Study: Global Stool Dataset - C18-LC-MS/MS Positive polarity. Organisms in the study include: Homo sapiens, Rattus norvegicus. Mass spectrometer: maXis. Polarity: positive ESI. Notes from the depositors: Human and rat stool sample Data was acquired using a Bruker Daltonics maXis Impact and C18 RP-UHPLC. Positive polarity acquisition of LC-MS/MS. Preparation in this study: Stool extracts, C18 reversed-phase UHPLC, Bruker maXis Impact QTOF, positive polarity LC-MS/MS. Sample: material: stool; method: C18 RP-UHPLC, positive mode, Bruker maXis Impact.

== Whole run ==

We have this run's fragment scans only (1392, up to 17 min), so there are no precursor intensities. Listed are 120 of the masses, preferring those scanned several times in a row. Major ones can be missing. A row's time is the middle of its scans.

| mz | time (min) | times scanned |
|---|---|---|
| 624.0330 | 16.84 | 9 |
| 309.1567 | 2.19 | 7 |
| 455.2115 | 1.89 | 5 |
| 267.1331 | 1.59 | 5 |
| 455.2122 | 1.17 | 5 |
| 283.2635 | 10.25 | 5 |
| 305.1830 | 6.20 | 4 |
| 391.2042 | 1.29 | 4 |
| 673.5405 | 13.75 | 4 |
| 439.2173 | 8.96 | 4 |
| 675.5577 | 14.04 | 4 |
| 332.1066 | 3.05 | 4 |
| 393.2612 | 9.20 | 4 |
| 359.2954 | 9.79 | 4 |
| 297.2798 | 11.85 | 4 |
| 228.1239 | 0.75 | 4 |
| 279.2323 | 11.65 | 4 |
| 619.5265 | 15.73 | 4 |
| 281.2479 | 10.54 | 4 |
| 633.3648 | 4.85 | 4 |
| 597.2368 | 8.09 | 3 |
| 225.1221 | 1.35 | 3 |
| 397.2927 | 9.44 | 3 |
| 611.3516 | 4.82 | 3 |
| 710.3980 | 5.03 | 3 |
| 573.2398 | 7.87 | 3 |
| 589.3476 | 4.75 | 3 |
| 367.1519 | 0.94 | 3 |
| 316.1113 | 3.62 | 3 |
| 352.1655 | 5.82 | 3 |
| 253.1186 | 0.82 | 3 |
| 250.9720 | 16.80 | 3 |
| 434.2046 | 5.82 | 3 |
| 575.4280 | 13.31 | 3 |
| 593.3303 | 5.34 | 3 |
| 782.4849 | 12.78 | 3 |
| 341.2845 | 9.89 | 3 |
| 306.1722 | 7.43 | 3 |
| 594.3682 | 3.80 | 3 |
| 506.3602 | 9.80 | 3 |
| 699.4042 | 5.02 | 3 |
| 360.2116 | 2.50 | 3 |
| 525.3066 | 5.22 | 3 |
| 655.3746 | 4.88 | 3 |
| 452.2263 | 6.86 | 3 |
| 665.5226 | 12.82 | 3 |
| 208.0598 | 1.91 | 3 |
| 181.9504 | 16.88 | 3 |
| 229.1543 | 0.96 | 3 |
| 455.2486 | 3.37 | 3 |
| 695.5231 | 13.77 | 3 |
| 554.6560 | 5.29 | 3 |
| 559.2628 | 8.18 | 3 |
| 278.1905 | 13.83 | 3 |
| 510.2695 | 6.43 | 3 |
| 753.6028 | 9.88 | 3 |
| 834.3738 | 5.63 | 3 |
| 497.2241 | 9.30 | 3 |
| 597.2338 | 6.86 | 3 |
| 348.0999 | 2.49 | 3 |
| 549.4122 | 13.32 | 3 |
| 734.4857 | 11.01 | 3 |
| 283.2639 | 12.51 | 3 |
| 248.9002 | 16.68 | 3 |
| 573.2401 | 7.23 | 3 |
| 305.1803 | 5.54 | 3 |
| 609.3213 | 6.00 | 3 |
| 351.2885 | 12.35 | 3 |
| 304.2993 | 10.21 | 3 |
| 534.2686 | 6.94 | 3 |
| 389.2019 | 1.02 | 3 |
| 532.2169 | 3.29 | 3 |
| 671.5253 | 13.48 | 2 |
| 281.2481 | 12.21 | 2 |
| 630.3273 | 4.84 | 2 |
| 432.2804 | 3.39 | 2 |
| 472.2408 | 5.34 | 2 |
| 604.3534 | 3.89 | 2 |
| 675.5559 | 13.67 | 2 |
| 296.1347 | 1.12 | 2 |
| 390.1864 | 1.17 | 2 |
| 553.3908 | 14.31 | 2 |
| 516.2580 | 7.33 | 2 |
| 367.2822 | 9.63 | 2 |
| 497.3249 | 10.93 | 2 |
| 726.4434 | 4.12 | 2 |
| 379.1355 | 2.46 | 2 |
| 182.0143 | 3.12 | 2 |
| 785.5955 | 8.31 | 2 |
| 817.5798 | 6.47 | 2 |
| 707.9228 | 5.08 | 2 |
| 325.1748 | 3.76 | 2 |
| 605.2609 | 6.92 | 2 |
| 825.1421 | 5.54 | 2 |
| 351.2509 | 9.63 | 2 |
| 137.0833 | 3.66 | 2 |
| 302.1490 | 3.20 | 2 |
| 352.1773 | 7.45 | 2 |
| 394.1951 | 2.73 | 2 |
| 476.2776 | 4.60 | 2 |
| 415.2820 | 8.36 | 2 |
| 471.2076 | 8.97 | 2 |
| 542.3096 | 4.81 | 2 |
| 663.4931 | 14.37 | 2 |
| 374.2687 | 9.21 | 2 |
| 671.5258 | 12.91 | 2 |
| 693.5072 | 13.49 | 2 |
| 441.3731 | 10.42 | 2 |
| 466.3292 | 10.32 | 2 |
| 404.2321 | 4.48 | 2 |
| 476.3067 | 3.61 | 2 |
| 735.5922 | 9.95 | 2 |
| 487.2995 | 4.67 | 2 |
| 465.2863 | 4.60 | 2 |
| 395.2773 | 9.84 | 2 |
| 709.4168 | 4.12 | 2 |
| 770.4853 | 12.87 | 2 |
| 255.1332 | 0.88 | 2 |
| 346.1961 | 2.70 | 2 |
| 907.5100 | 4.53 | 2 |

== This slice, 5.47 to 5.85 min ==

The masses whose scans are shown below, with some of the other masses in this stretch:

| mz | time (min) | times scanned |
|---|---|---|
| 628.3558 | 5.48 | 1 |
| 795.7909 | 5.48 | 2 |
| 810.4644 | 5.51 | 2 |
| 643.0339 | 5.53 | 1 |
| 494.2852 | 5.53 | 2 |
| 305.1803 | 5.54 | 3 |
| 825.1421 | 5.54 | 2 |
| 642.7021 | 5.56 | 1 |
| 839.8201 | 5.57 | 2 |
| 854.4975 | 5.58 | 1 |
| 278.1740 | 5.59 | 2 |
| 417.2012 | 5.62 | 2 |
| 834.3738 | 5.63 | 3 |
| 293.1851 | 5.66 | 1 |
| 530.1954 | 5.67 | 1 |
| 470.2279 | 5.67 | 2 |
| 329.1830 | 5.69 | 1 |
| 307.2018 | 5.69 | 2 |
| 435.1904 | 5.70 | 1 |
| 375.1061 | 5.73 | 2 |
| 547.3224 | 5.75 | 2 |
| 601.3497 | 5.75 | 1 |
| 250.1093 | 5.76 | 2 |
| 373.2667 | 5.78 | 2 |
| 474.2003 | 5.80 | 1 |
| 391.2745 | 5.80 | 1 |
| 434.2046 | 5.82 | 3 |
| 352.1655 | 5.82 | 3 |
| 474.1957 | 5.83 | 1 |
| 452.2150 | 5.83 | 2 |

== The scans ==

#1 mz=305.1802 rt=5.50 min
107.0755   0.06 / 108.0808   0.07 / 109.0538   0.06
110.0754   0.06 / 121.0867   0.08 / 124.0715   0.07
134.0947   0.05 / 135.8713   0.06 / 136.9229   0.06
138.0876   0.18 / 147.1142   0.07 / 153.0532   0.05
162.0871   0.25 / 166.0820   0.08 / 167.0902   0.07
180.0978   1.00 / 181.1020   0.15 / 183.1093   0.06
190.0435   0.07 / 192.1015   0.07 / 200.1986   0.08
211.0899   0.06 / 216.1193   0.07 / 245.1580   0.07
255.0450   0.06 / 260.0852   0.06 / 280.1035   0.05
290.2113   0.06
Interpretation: Low-mass fragments fit 121.0867 C5H13O3+, 108.0808 C7H10N+. No confident formula. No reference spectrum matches.

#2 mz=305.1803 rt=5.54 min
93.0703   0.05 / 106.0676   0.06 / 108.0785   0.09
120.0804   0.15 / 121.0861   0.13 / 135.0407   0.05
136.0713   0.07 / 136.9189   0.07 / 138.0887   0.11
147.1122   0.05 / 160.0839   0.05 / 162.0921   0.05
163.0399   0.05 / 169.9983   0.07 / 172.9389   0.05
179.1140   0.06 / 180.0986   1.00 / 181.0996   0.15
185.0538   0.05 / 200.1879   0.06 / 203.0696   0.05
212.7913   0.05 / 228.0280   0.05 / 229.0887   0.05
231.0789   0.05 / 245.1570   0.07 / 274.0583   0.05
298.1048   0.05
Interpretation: Low-mass fragments fit 147.1122 C6H15N2O2+, 121.0861 C5H13O3+, 120.0804 C8H10N+. No confident formula. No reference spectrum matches.

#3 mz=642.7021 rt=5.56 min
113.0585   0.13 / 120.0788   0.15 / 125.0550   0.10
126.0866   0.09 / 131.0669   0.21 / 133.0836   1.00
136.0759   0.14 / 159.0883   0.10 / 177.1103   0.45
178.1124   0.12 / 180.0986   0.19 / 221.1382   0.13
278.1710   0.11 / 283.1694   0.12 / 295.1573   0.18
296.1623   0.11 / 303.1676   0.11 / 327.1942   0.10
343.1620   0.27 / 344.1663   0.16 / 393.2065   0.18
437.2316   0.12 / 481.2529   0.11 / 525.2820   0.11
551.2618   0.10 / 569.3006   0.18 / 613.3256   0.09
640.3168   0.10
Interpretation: Low-mass fragments fit 136.0759 C8H10NO+. No confident formula. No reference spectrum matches.

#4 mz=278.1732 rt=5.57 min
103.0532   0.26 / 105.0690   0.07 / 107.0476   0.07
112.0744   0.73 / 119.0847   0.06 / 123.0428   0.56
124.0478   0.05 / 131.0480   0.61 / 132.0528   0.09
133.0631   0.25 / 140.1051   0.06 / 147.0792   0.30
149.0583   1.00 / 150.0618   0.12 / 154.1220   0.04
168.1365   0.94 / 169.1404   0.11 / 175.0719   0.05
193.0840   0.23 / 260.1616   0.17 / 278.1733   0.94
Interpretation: Best ion formula, uncertain: C16H24NO3+.

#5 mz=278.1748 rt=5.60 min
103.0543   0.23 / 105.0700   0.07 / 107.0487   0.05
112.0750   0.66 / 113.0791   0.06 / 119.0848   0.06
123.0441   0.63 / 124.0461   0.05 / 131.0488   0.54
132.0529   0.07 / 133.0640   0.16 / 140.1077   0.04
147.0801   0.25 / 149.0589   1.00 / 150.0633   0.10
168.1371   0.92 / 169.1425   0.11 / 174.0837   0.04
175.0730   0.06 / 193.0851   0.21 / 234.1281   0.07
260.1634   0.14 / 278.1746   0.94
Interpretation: Likely formula C16H23NO3 ([M+H]+, ion C16H24NO3+). Estimated probability 0.81.
Structure candidates for C16H23NO3 [M+H]+, most likely first:
- O=C(CCCCc1ccc(O)c(O)c1)N1CCCCC1: 0.44
- not listed: 0.56
Annotated peaks:
- 103.0543 = C8H7+ (loss of C8H17NO3)
- 105.0700 = C8H9+ (loss of C8H15NO3)
- 107.0487 = C7H7O+ (loss of C9H17NO2)
- 112.0750 = C6H10NO+ (loss of C10H14O2)
- 119.0848 = C9H11+ (loss of C7H13NO3)
- 123.0441 = C7H7O2+ (loss of C9H17NO)
- 131.0488 = C9H7O+ (loss of C7H17NO2)
- 133.0640 = C9H9O+ (loss of C7H15NO2)
- 140.1077 = C8H14NO+ (loss of C8H10O2)
- 147.0801 = C10H11O+ (loss of C6H13NO2)
- 149.0589 = C9H9O2+ (loss of C7H15NO)
- 168.1371 = C10H18NO+ (loss of C6H6O2)
- 193.0851 = C11H13O3+ (loss of C5H11N)
- 260.1634 = C16H22NO2+ (loss of H2O)
- 278.1746 = C16H24NO3+ precursor

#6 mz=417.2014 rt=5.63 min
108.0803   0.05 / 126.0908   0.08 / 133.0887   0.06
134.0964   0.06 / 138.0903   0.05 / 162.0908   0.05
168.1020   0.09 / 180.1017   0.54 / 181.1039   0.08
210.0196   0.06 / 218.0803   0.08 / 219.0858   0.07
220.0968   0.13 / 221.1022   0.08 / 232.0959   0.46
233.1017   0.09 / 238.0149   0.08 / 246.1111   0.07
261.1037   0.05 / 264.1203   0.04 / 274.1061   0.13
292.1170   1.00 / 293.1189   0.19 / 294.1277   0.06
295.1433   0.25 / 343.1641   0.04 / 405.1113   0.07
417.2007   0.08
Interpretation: Low-mass fragments fit 134.0964 C9H12N+, 108.0803 C7H10N+. No confident formula. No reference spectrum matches.

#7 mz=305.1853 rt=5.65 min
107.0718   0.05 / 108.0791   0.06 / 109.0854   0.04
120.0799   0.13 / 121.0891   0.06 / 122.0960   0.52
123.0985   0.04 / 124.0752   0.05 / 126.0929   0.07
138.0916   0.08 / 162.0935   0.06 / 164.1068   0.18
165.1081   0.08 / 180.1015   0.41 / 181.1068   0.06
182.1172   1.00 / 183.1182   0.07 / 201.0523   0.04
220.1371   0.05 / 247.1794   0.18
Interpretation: Low-mass fragments fit 138.0916 C8H12NO+, 122.0960 C8H12N+, 120.0799 C8H10N+. Formula candidates: C17H25N2O3+, score 0.48. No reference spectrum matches.

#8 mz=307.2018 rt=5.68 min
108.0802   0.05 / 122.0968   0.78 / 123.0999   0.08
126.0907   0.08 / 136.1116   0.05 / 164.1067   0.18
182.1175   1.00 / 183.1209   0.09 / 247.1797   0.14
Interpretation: Best ion formula, uncertain: C17H27N2O3+. Estimated probability 0.51.
Annotated peaks:
- 108.0802 = C7H10N+ (loss of C10H17NO3)
- 122.0968 = C8H12N+ (loss of C9H15NO3)
- 126.0907 = C7H12NO+ (loss of C10H15NO2)
- 136.1116 = C9H14N+ (loss of C8H13NO3)
- 164.1067 = C10H14NO+ (loss of C7H13NO2)
- 182.1175 = C10H16NO2+ (loss of C7H11NO)
- 247.1797 = C15H23N2O+ (loss of C2H4O2)

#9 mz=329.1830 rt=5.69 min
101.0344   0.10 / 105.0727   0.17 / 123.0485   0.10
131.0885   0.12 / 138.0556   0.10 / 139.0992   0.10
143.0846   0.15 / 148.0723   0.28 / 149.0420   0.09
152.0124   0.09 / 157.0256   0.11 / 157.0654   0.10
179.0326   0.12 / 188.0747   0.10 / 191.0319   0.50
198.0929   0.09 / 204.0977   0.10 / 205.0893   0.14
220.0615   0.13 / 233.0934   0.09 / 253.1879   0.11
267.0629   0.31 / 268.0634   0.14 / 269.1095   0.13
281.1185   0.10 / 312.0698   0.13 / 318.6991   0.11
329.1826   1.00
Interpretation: Low-mass fragments fit 143.0846 C11H11+, 138.0556 C7H8NO2+, 101.0344 C3H5N2O2+. No confident formula. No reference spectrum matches.

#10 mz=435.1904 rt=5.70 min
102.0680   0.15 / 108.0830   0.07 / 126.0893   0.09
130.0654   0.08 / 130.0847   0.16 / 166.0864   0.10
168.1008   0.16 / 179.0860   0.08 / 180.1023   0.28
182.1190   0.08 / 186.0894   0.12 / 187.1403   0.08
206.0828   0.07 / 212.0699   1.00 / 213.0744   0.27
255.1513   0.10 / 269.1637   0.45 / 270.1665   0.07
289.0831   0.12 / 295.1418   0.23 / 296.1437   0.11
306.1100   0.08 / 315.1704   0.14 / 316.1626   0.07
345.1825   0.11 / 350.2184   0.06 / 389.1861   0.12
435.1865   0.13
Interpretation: Precursor loses CH2O2 to 389.1861. Low-mass fragments fit 130.0654 C9H8N+. Formula candidates: C17H31N4O7S+, score 0.11. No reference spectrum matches.

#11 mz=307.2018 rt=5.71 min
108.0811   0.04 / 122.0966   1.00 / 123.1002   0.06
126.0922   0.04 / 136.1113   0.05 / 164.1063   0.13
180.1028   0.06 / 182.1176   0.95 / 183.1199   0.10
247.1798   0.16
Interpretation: Best ion formula, uncertain: C17H27N2O3+. Estimated probability 0.51.
Annotated peaks:
- 108.0811 = C7H10N+ (loss of C10H17NO3)
- 122.0966 = C8H12N+ (loss of C9H15NO3)
- 126.0922 = C7H12NO+ (loss of C10H15NO2)
- 136.1113 = C9H14N+ (loss of C8H13NO3)
- 164.1063 = C10H14NO+ (loss of C7H13NO2)
- 180.1028 = C10H14NO2+ (loss of C7H13NO)
- 182.1176 = C10H16NO2+ (loss of C7H11NO)
- 247.1798 = C15H23N2O+ (loss of C2H4O2)

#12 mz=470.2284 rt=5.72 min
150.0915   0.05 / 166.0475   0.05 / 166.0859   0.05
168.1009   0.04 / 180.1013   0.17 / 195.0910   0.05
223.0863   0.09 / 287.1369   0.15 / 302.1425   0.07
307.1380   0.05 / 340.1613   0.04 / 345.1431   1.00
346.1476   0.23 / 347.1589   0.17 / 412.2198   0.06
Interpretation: Best ion formula, uncertain: C25H32N3O6+. Estimated probability 0.67.
Annotated peaks:
- 150.0915 = C9H12NO+
- 166.0859 = C9H12NO2+
- 168.1009 = C9H14NO2+
- 180.1013 = C10H14NO2+
- 195.0910 = C13H11N2+
- 223.0863 = C14H11N2O+
- 287.1369 = C16H19N2O3+ (loss of C9H13NO3)
- 345.1431 = C18H21N2O5+ (loss of C7H11NO)
- 347.1589 = C18H23N2O5+ (loss of C7H9NO)
- 412.2198 = C23H30N3O4+ (loss of C2H2O2)

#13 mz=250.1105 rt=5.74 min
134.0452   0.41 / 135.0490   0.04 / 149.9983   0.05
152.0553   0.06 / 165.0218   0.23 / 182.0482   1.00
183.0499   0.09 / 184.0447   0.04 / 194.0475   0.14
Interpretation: Likely formula C11H15N5S ([M+H]+, ion C11H16N5S+). Estimated probability 0.97.
Structure candidates for C11H15N5S [M+H]+, most likely first:
- N-(3-methylbut-2-enyl)-2-methylsulfanyl-7H-purin-6-amine, CSc1nc(NCC=C(C)C)c2[nH]cnc2n1: 0.34
- not listed: 0.66
Annotated peaks:
- 134.0452 = C5H4N5+ (loss of C6H12S)
- 165.0218 = C6H5N4S+ (loss of C5H11N)
- 182.0482 = C6H8N5S+ (loss of C5H8)

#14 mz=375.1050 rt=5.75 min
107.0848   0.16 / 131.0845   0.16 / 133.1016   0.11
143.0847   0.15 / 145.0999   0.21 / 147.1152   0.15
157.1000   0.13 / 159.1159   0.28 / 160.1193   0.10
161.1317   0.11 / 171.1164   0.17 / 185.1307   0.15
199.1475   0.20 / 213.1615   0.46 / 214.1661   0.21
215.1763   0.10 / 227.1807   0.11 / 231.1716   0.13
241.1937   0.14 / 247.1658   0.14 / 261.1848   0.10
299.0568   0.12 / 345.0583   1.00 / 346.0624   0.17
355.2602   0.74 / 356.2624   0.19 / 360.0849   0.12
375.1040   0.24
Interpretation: Best ion formula, uncertain: C19H19O8+. A better scan would help confirm this.

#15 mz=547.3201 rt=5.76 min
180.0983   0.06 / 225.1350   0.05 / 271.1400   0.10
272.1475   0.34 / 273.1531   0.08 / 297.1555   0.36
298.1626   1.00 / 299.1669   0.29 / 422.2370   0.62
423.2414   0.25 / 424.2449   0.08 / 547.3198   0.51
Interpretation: Formula candidates: C30H47N2O5S+, score 0.11. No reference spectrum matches.

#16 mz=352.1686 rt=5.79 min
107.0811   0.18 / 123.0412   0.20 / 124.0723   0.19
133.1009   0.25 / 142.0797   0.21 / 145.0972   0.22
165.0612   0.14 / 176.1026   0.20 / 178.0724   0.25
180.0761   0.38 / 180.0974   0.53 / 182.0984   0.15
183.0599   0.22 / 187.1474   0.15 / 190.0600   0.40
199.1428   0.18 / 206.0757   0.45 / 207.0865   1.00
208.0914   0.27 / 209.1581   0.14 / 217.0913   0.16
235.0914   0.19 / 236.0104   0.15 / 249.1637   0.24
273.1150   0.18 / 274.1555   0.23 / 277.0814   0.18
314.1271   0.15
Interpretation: Low-mass fragments fit 133.1009 C10H13+, 107.0811 C3H11N2O2+. No confident formula. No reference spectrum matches.

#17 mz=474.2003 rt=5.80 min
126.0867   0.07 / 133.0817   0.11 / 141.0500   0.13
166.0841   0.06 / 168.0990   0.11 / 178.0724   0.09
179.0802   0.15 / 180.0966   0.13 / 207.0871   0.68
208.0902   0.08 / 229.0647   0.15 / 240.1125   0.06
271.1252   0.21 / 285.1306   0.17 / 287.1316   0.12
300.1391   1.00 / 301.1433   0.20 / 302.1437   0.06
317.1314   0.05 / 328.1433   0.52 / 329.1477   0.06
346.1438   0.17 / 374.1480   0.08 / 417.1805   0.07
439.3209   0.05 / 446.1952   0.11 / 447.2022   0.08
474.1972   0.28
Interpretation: Precursor loses C6H10O4 to 328.1433. Formula candidates: C25H27F3N3O3+, score 0.27; C25H29N3NaO5+, score 0.08. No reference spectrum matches.

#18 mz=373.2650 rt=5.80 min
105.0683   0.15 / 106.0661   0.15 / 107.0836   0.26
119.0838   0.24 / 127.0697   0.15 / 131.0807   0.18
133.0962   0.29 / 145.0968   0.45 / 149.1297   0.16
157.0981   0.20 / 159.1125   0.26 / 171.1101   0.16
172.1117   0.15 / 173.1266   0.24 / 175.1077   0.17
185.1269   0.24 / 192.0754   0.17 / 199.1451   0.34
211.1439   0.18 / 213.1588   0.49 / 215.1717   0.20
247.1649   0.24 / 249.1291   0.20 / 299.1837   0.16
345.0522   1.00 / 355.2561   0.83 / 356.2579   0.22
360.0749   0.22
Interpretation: Low-mass fragments fit 172.1117 C12H14N+, 145.0968 C6H13N2O2+, 133.0962 C5H13N2O2+, 131.0807 C5H11N2O2+. No confident formula. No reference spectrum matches.

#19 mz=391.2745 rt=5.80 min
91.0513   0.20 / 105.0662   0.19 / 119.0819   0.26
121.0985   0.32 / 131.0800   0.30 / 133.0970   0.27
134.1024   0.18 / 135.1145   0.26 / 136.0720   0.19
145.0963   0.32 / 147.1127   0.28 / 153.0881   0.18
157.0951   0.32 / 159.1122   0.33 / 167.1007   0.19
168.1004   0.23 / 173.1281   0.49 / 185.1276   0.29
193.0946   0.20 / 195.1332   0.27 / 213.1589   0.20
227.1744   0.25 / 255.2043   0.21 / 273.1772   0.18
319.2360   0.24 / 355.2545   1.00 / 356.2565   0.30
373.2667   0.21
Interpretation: Precursor loses 2 H2O to 355.2545. Low-mass fragments fit 145.0963 C6H13N2O2+. No confident formula. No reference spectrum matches.

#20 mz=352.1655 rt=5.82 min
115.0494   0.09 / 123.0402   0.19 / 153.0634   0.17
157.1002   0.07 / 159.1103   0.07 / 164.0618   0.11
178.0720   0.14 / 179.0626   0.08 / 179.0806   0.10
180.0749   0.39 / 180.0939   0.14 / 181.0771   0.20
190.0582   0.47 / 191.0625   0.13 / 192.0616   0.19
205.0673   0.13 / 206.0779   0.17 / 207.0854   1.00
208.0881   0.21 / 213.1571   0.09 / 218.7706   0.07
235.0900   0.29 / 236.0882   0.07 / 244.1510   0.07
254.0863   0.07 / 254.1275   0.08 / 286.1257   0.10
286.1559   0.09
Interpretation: Low-mass fragments fit 157.1002 C12H13+, 115.0494 C4H7N2O2+. No confident formula. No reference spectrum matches.

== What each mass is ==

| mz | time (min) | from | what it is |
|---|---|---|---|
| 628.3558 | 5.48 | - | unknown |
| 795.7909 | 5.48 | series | probably an ethoxylated polymer, in a series 44.026 Da apart in neutral mass |
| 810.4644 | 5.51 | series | probably an ethoxylated polymer, in a series 44.026 Da apart in neutral mass |
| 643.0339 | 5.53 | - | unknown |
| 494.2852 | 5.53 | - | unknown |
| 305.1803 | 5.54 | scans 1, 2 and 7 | unknown |
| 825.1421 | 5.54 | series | probably an ethoxylated polymer, in a series 44.026 Da apart in neutral mass |
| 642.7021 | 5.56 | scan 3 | unknown |
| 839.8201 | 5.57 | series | probably an ethoxylated polymer, in a series 44.026 Da apart in neutral mass |
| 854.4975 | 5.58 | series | probably an ethoxylated polymer, in a series 44.026 Da apart in neutral mass |
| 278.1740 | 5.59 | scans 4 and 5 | probably C16H23NO3 [M+H]+ |
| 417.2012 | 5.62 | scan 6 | unknown |
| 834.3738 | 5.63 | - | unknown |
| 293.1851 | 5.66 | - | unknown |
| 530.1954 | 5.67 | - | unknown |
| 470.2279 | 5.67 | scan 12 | tentatively C25H32N3O6+ |
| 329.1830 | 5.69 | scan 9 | unknown |
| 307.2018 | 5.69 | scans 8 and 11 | tentatively C17H27N2O3+ |
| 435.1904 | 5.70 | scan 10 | unknown |
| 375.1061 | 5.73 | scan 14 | tentatively C19H19O8+ |
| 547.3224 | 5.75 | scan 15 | unknown |
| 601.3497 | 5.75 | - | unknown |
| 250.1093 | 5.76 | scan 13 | probably C11H15N5S [M+H]+ |
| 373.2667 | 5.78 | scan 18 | unknown |
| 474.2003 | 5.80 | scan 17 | unknown |
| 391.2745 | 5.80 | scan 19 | unknown |
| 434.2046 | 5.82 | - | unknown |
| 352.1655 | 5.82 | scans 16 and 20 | unknown |
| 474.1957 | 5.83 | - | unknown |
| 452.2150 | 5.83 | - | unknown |